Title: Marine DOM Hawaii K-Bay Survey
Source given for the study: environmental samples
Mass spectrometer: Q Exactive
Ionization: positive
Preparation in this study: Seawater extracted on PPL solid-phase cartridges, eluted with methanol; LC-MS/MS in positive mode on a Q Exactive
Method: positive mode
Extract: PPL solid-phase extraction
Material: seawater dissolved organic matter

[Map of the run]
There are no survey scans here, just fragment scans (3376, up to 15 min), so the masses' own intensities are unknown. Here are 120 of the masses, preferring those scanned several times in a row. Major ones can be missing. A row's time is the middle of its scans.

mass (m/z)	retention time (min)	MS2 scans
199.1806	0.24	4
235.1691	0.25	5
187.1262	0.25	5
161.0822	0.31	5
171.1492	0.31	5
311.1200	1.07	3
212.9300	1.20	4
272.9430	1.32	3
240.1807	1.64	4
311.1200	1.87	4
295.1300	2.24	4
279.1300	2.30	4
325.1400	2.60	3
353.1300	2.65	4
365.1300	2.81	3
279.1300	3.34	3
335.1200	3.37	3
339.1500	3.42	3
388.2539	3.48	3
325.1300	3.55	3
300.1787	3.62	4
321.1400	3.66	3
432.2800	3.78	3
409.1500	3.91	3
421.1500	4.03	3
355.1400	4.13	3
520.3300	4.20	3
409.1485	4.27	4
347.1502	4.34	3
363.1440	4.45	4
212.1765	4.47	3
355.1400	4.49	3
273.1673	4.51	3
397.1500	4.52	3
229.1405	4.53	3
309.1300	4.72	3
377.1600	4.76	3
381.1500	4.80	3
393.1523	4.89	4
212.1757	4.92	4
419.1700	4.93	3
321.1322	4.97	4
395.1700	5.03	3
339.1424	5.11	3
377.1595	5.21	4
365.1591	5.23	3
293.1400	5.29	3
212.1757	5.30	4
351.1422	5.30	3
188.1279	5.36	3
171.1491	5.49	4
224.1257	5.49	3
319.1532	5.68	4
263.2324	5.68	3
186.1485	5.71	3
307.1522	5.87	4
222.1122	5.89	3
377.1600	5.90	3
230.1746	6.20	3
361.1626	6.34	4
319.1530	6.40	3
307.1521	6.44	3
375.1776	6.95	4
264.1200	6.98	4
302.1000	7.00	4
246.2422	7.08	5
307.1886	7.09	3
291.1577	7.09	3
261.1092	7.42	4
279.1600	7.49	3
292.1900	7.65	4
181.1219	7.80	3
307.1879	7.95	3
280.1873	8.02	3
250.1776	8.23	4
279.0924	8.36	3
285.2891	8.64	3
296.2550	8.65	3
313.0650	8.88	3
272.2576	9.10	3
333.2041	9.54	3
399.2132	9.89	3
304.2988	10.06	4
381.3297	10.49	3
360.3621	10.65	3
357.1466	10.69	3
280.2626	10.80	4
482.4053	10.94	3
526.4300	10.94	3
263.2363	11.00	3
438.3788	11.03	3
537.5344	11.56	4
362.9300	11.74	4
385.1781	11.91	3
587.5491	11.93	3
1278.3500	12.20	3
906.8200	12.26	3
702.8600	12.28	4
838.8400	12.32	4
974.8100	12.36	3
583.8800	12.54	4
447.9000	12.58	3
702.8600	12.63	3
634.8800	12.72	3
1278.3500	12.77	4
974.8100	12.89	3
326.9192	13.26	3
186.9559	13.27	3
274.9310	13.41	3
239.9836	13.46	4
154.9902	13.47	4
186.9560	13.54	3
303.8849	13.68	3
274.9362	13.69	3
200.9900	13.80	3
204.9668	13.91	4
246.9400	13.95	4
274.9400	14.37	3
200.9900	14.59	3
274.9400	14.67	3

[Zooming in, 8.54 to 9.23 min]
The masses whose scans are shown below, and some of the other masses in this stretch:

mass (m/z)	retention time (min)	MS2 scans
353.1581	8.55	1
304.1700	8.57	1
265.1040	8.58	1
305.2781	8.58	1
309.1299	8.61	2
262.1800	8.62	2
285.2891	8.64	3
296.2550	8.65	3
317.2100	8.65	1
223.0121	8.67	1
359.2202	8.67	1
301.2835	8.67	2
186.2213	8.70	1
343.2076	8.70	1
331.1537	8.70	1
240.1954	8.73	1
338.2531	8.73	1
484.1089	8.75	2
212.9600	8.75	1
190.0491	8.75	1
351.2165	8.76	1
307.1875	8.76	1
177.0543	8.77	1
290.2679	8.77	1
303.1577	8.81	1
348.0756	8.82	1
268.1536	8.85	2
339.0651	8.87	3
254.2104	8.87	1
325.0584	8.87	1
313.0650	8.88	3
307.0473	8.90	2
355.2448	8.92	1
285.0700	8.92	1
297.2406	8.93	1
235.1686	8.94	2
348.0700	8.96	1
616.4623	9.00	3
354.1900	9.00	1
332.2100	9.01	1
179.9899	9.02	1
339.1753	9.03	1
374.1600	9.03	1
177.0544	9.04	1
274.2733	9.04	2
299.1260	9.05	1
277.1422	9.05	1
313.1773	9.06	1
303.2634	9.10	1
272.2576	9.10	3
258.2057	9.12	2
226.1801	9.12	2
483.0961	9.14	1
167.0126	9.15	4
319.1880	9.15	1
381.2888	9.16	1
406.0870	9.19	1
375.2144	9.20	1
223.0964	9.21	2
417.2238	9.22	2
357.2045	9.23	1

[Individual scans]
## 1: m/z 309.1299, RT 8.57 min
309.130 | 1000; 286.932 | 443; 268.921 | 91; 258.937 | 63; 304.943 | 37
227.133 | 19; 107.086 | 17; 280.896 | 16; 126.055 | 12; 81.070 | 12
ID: Ion formula probably C14H22NaO6+. A better scan would help confirm this.

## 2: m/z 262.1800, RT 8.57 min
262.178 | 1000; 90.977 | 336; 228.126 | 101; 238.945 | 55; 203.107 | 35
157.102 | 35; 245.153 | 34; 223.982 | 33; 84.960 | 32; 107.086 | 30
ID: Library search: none. No formula scored well. Mass differences fit C3H9N to 203.107. Fragments with one fitting formula: 157.102 C12H13+, 107.086 C8H11+.

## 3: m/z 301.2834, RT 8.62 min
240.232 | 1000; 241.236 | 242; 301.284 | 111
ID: [M+H]+ of C17H36N2O2; probably lauramidopropyl dimethylamine oxide, CCCCCCCCCCCC(=O)NCCC[N+](C)(C)[O-] or a near isomer. Estimated probability 0.76. Class: Fatty Acyls.
Annotated peaks: m/z 301.284 C17H37N2O2+ precursor; m/z 240.232 C15H30NO+ loss of C2H7NO

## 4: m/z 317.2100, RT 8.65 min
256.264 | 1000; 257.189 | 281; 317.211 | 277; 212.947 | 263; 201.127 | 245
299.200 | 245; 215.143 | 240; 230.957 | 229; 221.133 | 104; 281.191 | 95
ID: Ion formula C20H29O3+; adduct and structure open.

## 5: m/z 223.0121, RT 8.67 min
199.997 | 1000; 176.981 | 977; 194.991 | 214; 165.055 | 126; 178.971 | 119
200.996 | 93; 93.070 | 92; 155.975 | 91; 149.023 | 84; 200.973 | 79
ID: Likely metal adduct ion. Estimated probability 0.56.

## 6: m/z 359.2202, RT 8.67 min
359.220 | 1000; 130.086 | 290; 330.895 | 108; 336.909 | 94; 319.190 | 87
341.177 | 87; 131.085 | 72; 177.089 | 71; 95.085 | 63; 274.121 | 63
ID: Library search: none. No formula scored well. Fragments with one fitting formula: 131.085 C10H11+, 130.086 C6H12NO2+, 95.085 C7H11+.

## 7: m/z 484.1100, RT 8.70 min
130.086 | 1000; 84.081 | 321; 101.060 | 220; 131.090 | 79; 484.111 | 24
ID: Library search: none. Candidate ion formulas, none certain: C20H22NO13+ 0.13. Fragments with one fitting formula: 130.086 C6H12NO2+, 101.060 C5H9O2+, 84.081 C5H10N+. Commonly read as 84.081 (lysine or pipecolate immonium), though other structures fit.

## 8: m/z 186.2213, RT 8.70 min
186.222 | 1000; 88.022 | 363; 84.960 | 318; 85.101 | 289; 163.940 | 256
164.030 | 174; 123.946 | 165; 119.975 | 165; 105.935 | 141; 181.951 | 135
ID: Ion formula C12H28N+; adduct and structure open. A better scan would help confirm this. Some main peaks are unassigned, so the spectrum may be mixed.

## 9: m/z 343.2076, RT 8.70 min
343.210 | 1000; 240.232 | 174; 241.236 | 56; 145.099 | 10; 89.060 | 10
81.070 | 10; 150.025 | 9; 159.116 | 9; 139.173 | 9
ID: Ion formula probably C16H32NaO6+. Another ion of the same compound would help confirm this.

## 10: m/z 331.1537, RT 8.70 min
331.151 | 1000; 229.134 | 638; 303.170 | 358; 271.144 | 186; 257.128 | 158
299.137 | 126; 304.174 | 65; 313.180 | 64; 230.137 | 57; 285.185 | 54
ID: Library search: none. No formula scored well.

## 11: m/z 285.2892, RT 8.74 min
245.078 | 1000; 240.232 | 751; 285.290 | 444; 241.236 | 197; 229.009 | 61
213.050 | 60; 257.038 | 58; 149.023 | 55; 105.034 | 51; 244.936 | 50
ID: Ion formula C17H37N2O+; adduct and structure open. A better scan would help confirm this. Some main peaks are unassigned, so the spectrum may be mixed.

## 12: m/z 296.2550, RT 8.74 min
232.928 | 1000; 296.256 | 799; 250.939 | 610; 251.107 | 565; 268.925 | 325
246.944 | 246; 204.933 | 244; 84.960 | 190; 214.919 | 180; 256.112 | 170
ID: Ion formula probably C16H35NNaO2+. Another ion of the same compound would help confirm this. Some main peaks are unassigned, so the spectrum may be mixed.

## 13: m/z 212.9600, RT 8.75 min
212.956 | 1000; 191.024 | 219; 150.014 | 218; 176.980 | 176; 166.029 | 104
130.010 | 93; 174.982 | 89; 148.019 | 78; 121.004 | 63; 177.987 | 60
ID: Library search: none. No formula scored well.

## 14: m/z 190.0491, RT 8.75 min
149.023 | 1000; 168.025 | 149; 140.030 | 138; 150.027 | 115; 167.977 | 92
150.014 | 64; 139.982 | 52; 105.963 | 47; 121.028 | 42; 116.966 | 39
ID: Ion formula probably C10H8NO3+. This spectrum alone may not be enough to confirm it. Estimated probability 0.79.
Annotated peaks: m/z 149.023 C8H5O3+ loss of C2H3N; m/z 121.028 C7H5O2+ loss of C3H3NO

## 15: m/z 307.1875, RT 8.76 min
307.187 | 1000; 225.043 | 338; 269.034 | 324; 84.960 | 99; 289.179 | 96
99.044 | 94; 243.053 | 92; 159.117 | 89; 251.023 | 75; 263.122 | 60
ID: Ion formula C16H28NaO4+; adduct and structure open. A better scan would help confirm this.

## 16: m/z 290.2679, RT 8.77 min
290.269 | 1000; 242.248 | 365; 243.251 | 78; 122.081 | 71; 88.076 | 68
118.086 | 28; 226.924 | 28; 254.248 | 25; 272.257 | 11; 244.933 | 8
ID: Likely formula C16H35NO3 ([M+H]+, ion C16H36NO3+). Estimated probability 0.80. Class: Organonitrogen compounds.
Annotated peaks: m/z 290.269 C16H36NO3+ precursor; m/z 254.248 C16H32NO+ loss of 2 H2O; m/z 242.248 C15H32NO+ loss of CH4O2; m/z 122.081 C4H12NO3+; m/z 118.086 C5H12NO2+; m/z 88.076 C4H10NO+
Chance of each structure for C16H35NO3 [M+H]+: 46% N,N-bis(2-hydroxyethyl)dodecan-1-amine oxide, CCCCCCCCCCCC[N+]([O-])(CCO)CCO; 54% none of these

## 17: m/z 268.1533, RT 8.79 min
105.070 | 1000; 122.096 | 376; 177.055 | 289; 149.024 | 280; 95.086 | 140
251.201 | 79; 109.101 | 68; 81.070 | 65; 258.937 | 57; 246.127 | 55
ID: Ion formula probably C14H22NO4+. Estimated probability 0.64.
Annotated peaks: m/z 109.101 C8H13+; m/z 105.070 C8H9+; m/z 95.086 C7H11+; m/z 81.070 C6H9+

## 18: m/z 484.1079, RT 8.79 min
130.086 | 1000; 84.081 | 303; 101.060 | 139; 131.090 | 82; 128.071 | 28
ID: Formula only (level 4): ion C20H22NO13+; adduct uncertain.
Annotated peaks: m/z 101.060 C5H9O2+

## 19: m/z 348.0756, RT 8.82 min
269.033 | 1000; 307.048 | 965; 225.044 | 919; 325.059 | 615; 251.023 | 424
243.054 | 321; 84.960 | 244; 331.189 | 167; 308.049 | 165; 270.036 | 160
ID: Likely metal adduct ion. Estimated probability 0.64.

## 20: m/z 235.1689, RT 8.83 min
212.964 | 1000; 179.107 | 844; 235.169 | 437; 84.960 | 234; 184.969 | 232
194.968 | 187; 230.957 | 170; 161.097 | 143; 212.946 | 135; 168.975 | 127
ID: Ion formula C15H23O2+; adduct and structure open. A better scan would help confirm this. Some main peaks are unassigned, so the spectrum may be mixed.

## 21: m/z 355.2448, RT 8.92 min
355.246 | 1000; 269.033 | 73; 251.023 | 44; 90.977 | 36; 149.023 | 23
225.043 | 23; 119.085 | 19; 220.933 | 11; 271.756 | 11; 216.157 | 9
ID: Ion formula C18H36NaO5+; adduct and structure open. Another ion of the same compound would help confirm this.

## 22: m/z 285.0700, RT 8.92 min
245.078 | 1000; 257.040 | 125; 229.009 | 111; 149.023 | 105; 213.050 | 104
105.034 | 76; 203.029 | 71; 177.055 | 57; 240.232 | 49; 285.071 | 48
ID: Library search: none. No formula scored well. Mass differences fit C2H4 to 257.040, C4H8 to 229.009.

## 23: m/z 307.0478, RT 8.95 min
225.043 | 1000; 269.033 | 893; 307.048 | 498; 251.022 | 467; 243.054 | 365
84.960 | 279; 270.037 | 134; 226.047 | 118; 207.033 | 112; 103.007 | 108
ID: Likely metal adduct ion. Estimated probability 0.87.

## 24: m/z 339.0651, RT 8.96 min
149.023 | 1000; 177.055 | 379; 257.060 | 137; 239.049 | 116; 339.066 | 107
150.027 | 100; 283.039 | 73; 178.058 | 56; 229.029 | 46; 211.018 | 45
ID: Likely calcium adduct ion: CaC16H15N2O4+. Estimated probability 0.51.

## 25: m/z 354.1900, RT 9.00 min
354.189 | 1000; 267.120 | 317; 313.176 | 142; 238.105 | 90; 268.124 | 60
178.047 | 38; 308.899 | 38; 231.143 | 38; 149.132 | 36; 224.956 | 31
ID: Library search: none. No formula scored well. Fragments with one fitting formula: 149.132 C11H17+.

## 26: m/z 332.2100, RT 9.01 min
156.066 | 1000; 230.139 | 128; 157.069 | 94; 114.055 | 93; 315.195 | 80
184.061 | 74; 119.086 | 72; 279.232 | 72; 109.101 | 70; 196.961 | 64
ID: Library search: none. No formula scored well. Fragments with one fitting formula: 119.086 C9H11+, 114.055 C5H8NO2+, 109.101 C8H13+.

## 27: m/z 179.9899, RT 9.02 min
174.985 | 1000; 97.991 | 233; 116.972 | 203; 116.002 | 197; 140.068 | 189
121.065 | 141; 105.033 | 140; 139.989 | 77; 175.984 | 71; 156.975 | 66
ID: Likely calcium adduct ion: CaC5H6N3S+. Estimated probability 0.51.

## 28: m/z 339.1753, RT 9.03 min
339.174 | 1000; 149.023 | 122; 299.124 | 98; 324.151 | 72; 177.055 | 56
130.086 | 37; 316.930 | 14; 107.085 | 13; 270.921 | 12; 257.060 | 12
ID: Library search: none. No formula scored well. Fragments with one fitting formula: 130.086 C6H12NO2+, 107.085 C8H11+.

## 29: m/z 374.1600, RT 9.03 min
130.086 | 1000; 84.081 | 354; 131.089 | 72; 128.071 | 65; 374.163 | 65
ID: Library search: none. Candidate ion formulas, none certain: C20H24NO6+ 0.72. If C20H24NO6+: peaks explained: 130.086 C6H12NO2+, 128.071 C6H10NO2+, 84.081 C5H10N+.

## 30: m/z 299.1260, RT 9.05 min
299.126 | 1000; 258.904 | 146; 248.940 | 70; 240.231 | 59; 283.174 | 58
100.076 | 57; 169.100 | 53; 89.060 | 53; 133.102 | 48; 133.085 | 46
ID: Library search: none. No formula scored well. Fragments with one fitting formula: 133.102 C10H13+, 100.076 C5H10NO+, 89.060 C4H9O2+. Commonly read as 89.060 (polyethylene glycol unit), though other structures fit.

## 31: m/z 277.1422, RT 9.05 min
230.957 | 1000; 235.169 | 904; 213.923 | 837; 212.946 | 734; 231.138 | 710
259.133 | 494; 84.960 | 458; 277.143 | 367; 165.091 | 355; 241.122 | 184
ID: Ion formula probably C16H21O4+. A better scan would help confirm this. Some main peaks are unassigned, so the spectrum may be mixed.

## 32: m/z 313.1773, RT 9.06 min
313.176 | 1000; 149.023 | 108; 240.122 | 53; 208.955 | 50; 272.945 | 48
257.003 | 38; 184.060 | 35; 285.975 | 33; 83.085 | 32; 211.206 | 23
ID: Ion formula probably C18H26NaO3+.

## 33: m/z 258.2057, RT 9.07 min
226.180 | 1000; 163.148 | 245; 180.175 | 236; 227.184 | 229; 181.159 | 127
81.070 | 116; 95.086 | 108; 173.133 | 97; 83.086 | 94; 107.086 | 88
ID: Likely formula C14H27NO3 ([M+H]+, ion C14H28NO3+). Estimated probability 0.98. Class: Fatty Acyls.
Annotated peaks: m/z 226.180 C13H24NO2+ loss of CH4O; m/z 181.159 C12H21O+ loss of C2H7NO2; m/z 180.175 C12H22N+ loss of C2H6O3; m/z 173.133 C13H17+; m/z 163.148 C12H19+; m/z 107.086 C8H11+; m/z 95.086 C7H11+; m/z 83.086 C6H11+; m/z 81.070 C6H9+
Chance of each structure for C14H27NO3 [M+H]+: 9% COC(=O)CCCCCCCCCCCC(N)=O (in silico); 3% 14-amino-14-oxotetradecanoic acid, NC(=O)CCCCCCCCCCCCC(=O)O (in silico); 88% none of these

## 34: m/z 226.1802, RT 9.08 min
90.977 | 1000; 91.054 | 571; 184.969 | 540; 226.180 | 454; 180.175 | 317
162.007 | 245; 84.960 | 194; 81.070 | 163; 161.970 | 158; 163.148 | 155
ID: Ion formula probably C13H24NO2+. Some main peaks are unassigned, so the spectrum may be mixed.

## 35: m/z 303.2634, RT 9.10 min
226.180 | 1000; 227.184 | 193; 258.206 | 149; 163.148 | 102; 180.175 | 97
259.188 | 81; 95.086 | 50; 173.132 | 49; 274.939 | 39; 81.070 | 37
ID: [M+NH4]+ of C16H31NO3; a weak lead is Gly-C14:0, CCCCCCCCCCCCCC(=O)NCC(=O)O or something close to it. Estimated probability 0.54.
Annotated peaks: m/z 258.206 C14H28NO3+ loss of C2H7N; m/z 226.180 C13H24NO2+; m/z 163.148 C12H19+; m/z 95.086 C7H11+
Chance of each structure for C16H31NO3 [M+NH4]+: 9% Gly-C14:0, CCCCCCCCCCCCCC(=O)NCC(=O)O; 3% CC(C)NC(=O)CCCCCCCCCCCC(=O)O (in silico); 88% none of these

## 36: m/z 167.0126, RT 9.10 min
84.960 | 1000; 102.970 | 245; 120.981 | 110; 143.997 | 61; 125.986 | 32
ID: Likely inorganic or metal-containing ion. Estimated probability 0.80.

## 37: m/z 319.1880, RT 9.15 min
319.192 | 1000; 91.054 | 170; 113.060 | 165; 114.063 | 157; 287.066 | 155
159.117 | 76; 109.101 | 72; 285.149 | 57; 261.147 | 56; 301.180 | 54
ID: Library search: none. No formula scored well. Fragments with one fitting formula: 113.060 C6H9O2+, 109.101 C8H13+, 91.054 C7H7+. Commonly read as 91.054 (benzyl or tropylium), though other structures fit.

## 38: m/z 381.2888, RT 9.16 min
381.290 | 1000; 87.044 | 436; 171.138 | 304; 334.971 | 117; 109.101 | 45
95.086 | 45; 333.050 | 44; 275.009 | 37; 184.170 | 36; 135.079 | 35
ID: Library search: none. No formula scored well. Fragments with one fitting formula: 109.101 C8H13+, 95.086 C7H11+, 87.044 C4H7O2+.

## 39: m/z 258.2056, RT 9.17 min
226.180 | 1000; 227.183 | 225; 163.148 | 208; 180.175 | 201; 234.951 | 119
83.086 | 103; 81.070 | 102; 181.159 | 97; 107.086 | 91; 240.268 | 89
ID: Likely formula C14H27NO3 ([M+H]+, ion C14H28NO3+). Estimated probability 0.97. Class: Fatty Acyls.
Annotated peaks: m/z 226.180 C13H24NO2+ loss of CH4O; m/z 181.159 C12H21O+ loss of C2H7NO2; m/z 180.175 C12H22N+ loss of C2H6O3; m/z 163.148 C12H19+; m/z 107.086 C8H11+; m/z 83.086 C6H11+; m/z 81.070 C6H9+
Chance of each structure for C14H27NO3 [M+H]+: 9% COC(=O)CCCCCCCCCCCC(N)=O (in silico); 3% 14-amino-14-oxotetradecanoic acid, NC(=O)CCCCCCCCCCCCC(=O)O (in silico); 88% none of these

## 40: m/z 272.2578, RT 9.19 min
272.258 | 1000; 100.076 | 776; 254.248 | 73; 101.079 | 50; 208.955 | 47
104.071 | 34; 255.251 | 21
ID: Likely formula C16H33NO2 ([M+H]+, ion C16H34NO2+). Estimated probability 0.96.
Annotated peaks: m/z 272.258 C16H34NO2+ precursor; m/z 254.248 C16H32NO+ loss of H2O; m/z 104.071 C4H10NO2+; m/z 100.076 C5H10NO+
Chance of each structure for C16H33NO2 [M+H]+: 23% 4-dodecyl-4-oxidomorpholin-4-ium, CCCCCCCCCCCC[N+]1([O-])CCOCC1; 77% none of these

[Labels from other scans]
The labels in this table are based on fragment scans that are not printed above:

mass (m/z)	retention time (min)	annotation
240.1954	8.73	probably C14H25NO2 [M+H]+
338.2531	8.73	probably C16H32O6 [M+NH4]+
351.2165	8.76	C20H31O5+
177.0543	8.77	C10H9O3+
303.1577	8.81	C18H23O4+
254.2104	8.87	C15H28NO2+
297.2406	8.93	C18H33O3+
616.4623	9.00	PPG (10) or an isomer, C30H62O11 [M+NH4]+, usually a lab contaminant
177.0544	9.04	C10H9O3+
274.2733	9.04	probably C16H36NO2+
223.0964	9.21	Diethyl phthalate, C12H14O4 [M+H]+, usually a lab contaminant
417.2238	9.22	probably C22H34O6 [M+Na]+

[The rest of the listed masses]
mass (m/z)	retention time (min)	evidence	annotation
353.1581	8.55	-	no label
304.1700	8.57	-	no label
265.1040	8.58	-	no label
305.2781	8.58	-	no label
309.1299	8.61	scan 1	tentatively C14H22NaO6+
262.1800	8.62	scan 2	no label
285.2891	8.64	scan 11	probably C17H37N2O+ (the spectrum may be mixed)
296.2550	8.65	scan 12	tentatively C16H35NNaO2+ (the spectrum may be mixed)
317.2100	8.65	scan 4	probably C20H29O3+
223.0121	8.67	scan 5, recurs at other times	probably a metal adduct ion (perhaps background, or a peak's tail)
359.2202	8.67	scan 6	no label
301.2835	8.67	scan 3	likely lauramidopropyl dimethylamine oxide or an isomer, C17H36N2O2 [M+H]+, usually a lab contaminant
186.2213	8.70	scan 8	probably C12H28N+ (the spectrum may be mixed)
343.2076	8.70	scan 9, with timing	probably [M+Na]+ of the molecule that gives 338.2531 (C16H32O6)
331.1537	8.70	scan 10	no label
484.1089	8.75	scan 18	C20H22NO13+
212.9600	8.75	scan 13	no label
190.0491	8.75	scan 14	tentatively C10H8NO3+
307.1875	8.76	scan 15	probably C16H28NaO4+
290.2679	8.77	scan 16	probably C16H35NO3 [M+H]+
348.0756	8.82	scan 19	probably a metal adduct ion
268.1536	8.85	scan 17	tentatively C14H22NO4+
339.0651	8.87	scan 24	probably a calcium adduct ion
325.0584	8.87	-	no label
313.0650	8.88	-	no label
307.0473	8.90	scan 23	probably a metal adduct ion
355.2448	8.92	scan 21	probably C18H36NaO5+
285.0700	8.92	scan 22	no label
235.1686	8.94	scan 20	probably C15H23O2+ (the spectrum may be mixed)
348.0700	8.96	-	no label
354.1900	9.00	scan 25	no label
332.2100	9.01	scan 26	no label
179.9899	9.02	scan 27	probably a calcium adduct ion
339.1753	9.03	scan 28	no label
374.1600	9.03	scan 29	no label
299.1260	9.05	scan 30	no label
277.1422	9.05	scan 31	tentatively C16H21O4+ (the spectrum may be mixed)
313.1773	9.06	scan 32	tentatively C18H26NaO3+
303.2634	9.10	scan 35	tentatively Gly-C14:0 or an isomer, C16H31NO3 [M+NH4]+
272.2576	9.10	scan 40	probably C16H33NO2 [M+H]+
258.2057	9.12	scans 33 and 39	probably C14H27NO3 [M+H]+
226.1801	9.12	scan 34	tentatively C13H24NO2+ (the spectrum may be mixed)
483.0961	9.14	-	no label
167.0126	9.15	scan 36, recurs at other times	probably an inorganic or metal-containing ion (perhaps background, or a peak's tail)
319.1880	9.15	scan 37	no label
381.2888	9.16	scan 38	no label
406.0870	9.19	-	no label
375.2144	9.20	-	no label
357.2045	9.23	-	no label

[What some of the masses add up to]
- At 8.73 min, 2 masses probably come from one molecule, C16H32O6: 338.2531 [M+NH4]+ and 343.2076 [M+Na]+.